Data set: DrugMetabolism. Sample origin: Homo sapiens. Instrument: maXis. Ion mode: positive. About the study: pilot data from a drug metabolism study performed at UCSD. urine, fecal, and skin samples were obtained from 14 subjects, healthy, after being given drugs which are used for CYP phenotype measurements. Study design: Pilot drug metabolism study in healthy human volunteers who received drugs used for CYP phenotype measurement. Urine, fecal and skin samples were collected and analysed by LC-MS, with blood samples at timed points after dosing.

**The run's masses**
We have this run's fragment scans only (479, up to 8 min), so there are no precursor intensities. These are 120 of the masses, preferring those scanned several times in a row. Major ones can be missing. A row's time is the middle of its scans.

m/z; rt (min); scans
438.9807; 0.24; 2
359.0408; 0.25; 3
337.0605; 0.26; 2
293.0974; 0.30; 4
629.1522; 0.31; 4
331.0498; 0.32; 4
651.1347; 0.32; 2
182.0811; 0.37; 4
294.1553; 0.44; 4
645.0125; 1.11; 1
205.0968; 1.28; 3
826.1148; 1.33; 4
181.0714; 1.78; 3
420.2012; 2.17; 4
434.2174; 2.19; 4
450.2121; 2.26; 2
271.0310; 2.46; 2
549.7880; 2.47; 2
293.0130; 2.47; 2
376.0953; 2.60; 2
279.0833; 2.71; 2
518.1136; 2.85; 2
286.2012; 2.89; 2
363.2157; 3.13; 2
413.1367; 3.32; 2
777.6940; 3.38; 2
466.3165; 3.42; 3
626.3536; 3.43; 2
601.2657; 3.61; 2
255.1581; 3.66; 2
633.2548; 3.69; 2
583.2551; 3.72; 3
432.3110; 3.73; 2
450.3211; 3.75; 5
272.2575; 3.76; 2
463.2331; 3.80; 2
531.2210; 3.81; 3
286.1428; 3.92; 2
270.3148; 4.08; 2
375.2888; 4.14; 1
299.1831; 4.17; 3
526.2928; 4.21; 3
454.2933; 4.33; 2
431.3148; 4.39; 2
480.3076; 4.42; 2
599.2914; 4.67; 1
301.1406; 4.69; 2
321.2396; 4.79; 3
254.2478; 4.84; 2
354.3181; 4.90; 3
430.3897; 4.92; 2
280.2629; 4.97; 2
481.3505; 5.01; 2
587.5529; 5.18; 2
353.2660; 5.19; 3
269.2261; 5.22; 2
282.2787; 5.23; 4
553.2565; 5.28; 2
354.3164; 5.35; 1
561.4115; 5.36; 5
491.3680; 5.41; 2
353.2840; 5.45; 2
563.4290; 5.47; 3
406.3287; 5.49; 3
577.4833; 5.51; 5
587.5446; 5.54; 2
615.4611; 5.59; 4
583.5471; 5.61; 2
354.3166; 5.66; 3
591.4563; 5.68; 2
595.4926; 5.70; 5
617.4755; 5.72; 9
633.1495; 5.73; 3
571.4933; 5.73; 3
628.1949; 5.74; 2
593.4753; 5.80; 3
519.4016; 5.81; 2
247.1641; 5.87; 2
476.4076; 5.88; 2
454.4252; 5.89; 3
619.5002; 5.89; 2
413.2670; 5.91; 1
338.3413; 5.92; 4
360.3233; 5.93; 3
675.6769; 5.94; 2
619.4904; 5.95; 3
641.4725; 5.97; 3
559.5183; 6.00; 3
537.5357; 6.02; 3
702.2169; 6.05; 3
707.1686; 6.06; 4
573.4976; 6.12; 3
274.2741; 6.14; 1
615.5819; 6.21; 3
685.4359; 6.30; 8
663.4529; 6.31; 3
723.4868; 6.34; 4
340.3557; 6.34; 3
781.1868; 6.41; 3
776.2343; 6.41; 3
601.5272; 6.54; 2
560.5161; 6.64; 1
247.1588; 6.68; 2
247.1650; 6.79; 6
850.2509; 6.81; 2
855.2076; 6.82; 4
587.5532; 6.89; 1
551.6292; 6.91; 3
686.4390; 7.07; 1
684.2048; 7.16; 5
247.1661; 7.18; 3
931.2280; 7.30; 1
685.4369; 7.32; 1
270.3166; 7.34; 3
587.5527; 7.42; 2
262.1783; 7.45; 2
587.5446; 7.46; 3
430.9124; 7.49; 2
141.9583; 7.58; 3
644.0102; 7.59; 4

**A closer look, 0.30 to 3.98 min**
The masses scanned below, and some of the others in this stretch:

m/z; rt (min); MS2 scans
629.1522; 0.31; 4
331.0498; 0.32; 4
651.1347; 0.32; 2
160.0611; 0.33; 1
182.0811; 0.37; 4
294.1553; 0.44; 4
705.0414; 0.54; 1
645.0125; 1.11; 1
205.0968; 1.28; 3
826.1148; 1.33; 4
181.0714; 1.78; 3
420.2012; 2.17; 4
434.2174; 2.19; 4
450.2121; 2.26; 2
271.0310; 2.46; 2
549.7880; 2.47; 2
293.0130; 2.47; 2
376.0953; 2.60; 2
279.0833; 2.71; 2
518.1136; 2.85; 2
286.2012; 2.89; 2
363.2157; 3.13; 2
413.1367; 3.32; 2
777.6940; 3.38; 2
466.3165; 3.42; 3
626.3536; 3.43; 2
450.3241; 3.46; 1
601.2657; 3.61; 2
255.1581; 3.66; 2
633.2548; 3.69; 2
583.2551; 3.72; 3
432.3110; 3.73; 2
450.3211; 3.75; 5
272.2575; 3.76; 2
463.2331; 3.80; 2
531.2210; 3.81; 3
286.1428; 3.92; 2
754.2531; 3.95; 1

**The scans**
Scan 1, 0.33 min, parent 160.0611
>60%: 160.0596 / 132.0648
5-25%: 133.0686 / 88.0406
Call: The ion is C6H10NO4+. May be an in-source fragment.
Fragment ions:
88.0406: C3H6NO2+ (loss of C3H4O2)
132.0648: C5H10NO3+ (loss of CO)
160.0596: precursor

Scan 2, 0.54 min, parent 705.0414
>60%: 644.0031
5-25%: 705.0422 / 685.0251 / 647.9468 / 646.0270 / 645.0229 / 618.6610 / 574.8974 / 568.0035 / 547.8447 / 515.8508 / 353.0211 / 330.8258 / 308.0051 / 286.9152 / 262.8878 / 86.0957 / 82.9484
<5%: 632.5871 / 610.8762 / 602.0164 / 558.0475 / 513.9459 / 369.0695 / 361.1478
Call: Neutral losses: C2H4O2 to 645.0229. Small ions: 86.0957 C5H12N+. No confident formula. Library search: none.

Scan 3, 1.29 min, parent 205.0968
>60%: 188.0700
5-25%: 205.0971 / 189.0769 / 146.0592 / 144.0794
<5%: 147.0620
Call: The ion is C11H13N2O2+. Likely class: Indoles and derivatives.
Fragment ions:
144.0794: C10H10N+ (loss of CH3NO2)
146.0592: C9H8NO+ (loss of C2H5NO)
188.0700: C11H10NO2+ (loss of NH3)
205.0971: precursor

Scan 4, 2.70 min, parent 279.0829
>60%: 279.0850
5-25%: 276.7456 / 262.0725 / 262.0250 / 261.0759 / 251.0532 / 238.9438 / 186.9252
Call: Best ion formula, uncertain: C12H16NaO6+. A better scan would help confirm this.

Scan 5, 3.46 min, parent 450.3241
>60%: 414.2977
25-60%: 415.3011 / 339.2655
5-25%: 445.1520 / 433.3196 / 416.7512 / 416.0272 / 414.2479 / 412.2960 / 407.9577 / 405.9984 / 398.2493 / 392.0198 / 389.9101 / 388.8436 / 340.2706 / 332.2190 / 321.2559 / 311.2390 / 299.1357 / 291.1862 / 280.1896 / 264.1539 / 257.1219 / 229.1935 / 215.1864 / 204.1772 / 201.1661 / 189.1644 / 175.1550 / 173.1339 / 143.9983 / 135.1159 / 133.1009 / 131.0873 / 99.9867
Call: Ion C26H44NO5+, likely [M+H]+ of C26H43NO5; structure open. Likely class: Steroids and steroid derivatives.
Ranked candidates for C26H43NO5 [M+H]+:
26% glycodeoxycholic acid, CC(CCC(=O)NCC(=O)O)C1CCC2C3CCC4CC(O)CCC4(C)C3CC(O)C12C
4% Glycohyodeoxycholic acid, CC(CCC(=O)NCC(=O)O)C1CCC2C3CC(O)C4CC(O)CCC4(C)C3CCC12C
3% CC(CCC(=O)NCC(=O)O)C1CCC2C3C(O)CC4C(O)CCCC4(C)C3CCC12C
67% not listed
Fragment ions:
133.1009: C10H13+
135.1159: C10H15+
189.1644: C14H21+
229.1935: C17H25+
280.1896: C16H26NO3+ (loss of C10H18O2)
321.2559: C24H33+
332.2190: C20H30NO3+ (loss of C6H14O2)
339.2655: C24H35O+
414.2977: C26H40NO3+ (loss of 2 H2O)

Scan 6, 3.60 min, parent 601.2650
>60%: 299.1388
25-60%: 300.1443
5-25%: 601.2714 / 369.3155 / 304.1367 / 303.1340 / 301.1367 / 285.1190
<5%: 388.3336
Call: Ion C33H37N4O7+, likely [M+H]+ of C33H36N4O7; structure open. Likely class: Tetrapyrroles and derivatives.
Fragment ions:
285.1190: C11H17N4O5+
301.1367: C13H21N2O6+

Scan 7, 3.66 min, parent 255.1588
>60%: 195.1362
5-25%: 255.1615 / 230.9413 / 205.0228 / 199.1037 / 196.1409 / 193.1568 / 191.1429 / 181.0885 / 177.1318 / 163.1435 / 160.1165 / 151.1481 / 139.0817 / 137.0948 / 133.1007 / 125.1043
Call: The ion is C12H24NaO4+. A better scan would help confirm this.
Fragment ions:
133.1007: C10H13+
137.0948: C9H13O+
151.1481: C11H19+
193.1568: C11H22NaO+ (loss of CH2O3)

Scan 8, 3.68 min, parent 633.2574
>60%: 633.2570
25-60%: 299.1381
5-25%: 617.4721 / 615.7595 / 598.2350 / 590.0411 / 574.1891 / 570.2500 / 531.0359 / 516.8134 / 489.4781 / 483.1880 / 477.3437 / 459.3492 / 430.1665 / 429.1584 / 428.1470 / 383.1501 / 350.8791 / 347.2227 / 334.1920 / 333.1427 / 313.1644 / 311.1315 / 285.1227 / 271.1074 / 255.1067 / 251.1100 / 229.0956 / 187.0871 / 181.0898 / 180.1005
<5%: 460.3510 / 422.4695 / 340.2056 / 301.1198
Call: Best ion formula, uncertain: C33H37N4O9+. This spectrum alone may not be enough to confirm it.
Fragment ions:
180.1005: C10H14NO2+
187.0871: C11H11N2O+
229.0956: C13H13N2O2+
251.1100: C10H19O7+
271.1074: C15H15N2O3+
285.1227: C16H17N2O3+
299.1381: C17H19N2O3+
333.1427: C17H21N2O5+
334.1920: C21H24N3O+
633.2570: precursor

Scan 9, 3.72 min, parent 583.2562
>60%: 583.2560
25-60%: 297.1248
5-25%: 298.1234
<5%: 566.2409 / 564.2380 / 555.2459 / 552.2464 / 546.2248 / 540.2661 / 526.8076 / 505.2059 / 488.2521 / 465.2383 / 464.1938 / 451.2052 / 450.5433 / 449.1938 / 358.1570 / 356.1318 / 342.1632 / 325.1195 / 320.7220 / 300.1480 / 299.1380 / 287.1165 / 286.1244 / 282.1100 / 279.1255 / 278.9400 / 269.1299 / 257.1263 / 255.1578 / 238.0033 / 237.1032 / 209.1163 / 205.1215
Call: Best ion formula, uncertain: C33H35N4O6+.
Fragment ions:
205.1215: C13H17O2+
209.1163: C12H17O3+
237.1032: C15H13N2O+
257.1263: C15H17N2O2+
279.1255: C16H15N4O+
287.1165: C19H15N2O+
298.1234: C21H16NO+
299.1380: C17H19N2O3+
300.1480: C20H18N3+
342.1632: C15H24N3O6+
451.2052: C27H31O6+ (loss of C6H4N4)
464.1938: C29H26N3O3+ (loss of C4H9NO3)
505.2059: C27H29N4O6+ (loss of C6H6)
583.2560: precursor

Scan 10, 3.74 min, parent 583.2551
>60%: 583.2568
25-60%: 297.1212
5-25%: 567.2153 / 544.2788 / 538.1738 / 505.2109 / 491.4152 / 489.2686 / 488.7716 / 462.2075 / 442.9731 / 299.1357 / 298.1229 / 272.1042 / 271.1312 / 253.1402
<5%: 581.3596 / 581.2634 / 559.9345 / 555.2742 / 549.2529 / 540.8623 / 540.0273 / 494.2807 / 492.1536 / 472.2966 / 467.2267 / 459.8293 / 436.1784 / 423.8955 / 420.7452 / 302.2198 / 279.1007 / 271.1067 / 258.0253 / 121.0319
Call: Best ion formula, uncertain: C33H35N4O6+.
Fragment ions:
271.1067: C15H15N2O3+
271.1312: C17H19O3+
279.1007: C18H15O3+
297.1212: C17H17N2O3+
436.1784: C31H22N3+
462.2075: C31H28NO3+ (loss of C2H7N3O3)
567.2153: C32H31N4O6+ (loss of CH4)
583.2568: precursor

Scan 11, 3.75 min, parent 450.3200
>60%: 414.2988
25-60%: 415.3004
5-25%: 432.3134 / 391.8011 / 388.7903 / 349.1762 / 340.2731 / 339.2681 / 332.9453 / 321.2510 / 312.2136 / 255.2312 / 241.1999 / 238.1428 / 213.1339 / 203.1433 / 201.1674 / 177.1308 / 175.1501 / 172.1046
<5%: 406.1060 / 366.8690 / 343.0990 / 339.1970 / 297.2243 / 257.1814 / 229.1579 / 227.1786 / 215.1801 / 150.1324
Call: Ion C26H44NO5+, likely [M+H]+ of C26H43NO5; structure open. Likely class: Steroids and steroid derivatives.
Fragment ions:
203.1433: C14H19O+
215.1801: C16H23+
227.1786: C17H23+
229.1579: C16H21O+
238.1428: C13H20NO3+
255.2312: C16H31O2+ (loss of C10H13NO3)
312.2136: C17H30NO4+ (loss of C9H14O)
339.2681: C24H35O+
414.2988: C26H40NO3+ (loss of 2 H2O)
432.3134: C26H42NO4+ (loss of H2O)

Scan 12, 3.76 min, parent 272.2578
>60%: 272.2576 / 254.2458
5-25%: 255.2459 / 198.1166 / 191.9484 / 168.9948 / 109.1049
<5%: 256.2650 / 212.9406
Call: The ion is C16H34NO2+. A better scan would help confirm this.
Ranked candidates for C16H33NO2 [M+H]+:
14% 3-dehydrohexadecasphinganine, CCCCCCCCCCCCCC(=O)C(N)CO
86% not listed
Fragment ions:
254.2458: C16H32NO+ (loss of H2O)
272.2576: precursor

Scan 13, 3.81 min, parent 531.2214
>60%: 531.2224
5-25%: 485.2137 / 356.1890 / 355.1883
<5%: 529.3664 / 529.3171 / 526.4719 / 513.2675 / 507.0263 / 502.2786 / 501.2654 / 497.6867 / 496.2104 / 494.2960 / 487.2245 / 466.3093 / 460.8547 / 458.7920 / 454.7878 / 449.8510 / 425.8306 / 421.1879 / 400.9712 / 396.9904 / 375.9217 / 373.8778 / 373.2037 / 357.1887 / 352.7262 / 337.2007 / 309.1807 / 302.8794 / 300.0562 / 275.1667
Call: Best ion formula, uncertain: C26H36NaO10+. A better scan would help confirm this.
Fragment ions:
337.2007: C19H29O5+ (loss of C7H7NaO5)
421.1879: C22H29O8+ (loss of C4H7NaO2)
485.2137: C25H34NaO8+ (loss of CH2O2)
487.2245: C25H36NaO8+ (loss of CO2)
531.2224: precursor

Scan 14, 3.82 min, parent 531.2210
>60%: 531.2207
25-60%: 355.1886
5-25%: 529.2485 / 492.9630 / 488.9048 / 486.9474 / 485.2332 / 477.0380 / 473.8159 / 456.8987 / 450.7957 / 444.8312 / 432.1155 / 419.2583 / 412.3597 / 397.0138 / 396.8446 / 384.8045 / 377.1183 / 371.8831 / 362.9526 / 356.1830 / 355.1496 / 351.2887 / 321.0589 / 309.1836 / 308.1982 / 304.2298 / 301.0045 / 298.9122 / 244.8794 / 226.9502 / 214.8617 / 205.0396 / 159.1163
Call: Best ion formula, uncertain: C26H36NaO10+. A better scan would help confirm this.

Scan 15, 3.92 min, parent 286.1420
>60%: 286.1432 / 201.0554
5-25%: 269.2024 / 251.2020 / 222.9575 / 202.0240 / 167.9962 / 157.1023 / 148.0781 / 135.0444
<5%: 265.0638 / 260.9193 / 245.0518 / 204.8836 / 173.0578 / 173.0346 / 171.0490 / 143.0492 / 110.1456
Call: The ion is C17H20NO3+. Likely class: Benzodioxoles.
Fragment ions:
135.0444: C8H7O2+ (loss of C9H13NO)
143.0492: C10H7O+ (loss of C7H13NO2)
173.0578: C11H9O2+ (loss of C6H11NO)
201.0554: C12H9O3+ (loss of C5H11N)
286.1432: precursor

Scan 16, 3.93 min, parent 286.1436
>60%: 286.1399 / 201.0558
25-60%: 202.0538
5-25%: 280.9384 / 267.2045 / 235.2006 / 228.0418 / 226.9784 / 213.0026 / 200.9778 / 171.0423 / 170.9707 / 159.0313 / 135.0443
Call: The ion is C17H20NO3+.

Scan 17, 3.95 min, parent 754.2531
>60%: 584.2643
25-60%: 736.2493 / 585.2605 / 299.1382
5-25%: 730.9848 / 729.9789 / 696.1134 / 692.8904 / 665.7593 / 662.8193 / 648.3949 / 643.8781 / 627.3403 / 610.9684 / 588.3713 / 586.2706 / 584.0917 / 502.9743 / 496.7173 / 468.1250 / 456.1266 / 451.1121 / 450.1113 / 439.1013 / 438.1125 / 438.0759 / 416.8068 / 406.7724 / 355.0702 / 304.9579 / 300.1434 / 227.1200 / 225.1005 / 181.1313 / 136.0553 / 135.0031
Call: Formula candidates: C34H44NO18+, score 0.23. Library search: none.

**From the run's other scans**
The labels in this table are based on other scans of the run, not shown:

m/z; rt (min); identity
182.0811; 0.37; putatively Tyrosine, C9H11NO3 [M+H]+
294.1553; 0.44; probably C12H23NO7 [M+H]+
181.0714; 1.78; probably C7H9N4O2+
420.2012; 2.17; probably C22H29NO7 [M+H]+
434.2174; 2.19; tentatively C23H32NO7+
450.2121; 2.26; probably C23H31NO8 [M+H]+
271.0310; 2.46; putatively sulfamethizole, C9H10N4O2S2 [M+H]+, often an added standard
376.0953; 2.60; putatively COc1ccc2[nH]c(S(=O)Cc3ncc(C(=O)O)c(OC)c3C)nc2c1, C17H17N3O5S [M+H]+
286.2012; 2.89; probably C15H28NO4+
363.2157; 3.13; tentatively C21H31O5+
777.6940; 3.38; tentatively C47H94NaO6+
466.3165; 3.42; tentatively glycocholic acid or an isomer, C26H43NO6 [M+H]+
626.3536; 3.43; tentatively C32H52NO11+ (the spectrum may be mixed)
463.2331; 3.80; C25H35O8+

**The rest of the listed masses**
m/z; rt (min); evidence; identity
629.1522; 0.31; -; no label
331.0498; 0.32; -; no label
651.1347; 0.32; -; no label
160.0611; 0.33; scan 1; C6H10NO4+
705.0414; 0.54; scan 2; no label
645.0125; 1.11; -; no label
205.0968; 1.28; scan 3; C11H13N2O2+
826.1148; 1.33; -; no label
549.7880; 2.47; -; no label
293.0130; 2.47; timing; probably [M+Na]+ of the molecule that gives 271.0310 (putatively sulfamethizole), often an added standard
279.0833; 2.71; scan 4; tentatively C12H16NaO6+
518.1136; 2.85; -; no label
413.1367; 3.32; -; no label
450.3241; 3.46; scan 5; probably C26H43NO5 [M+H]+
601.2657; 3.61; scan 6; probably C33H36N4O7 [M+H]+
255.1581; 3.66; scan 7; probably C12H24NaO4+
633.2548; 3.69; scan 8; tentatively C33H37N4O9+
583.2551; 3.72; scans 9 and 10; tentatively C33H35N4O6+
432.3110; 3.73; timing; probably [M+H-H2O]+ of the molecule that gives 450.3211 (C26H43NO5)
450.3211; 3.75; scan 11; probably C26H43NO5 [M+H]+
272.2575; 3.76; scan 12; probably C16H34NO2+
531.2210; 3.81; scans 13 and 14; tentatively C26H36NaO10+
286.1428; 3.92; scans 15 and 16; C17H20NO3+
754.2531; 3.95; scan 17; no label

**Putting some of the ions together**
- At 2.46 min, 2 masses probably come from one molecule, putatively sulfamethizole (C9H10N4O2S2), often an added standard: 271.0310 [M+H]+ and 293.0130 [M+Na]+.
- At 3.75 min, 2 masses probably come from one molecule, C26H43NO5: 450.3211 [M+H]+ and 432.3110 [M+H-H2O]+.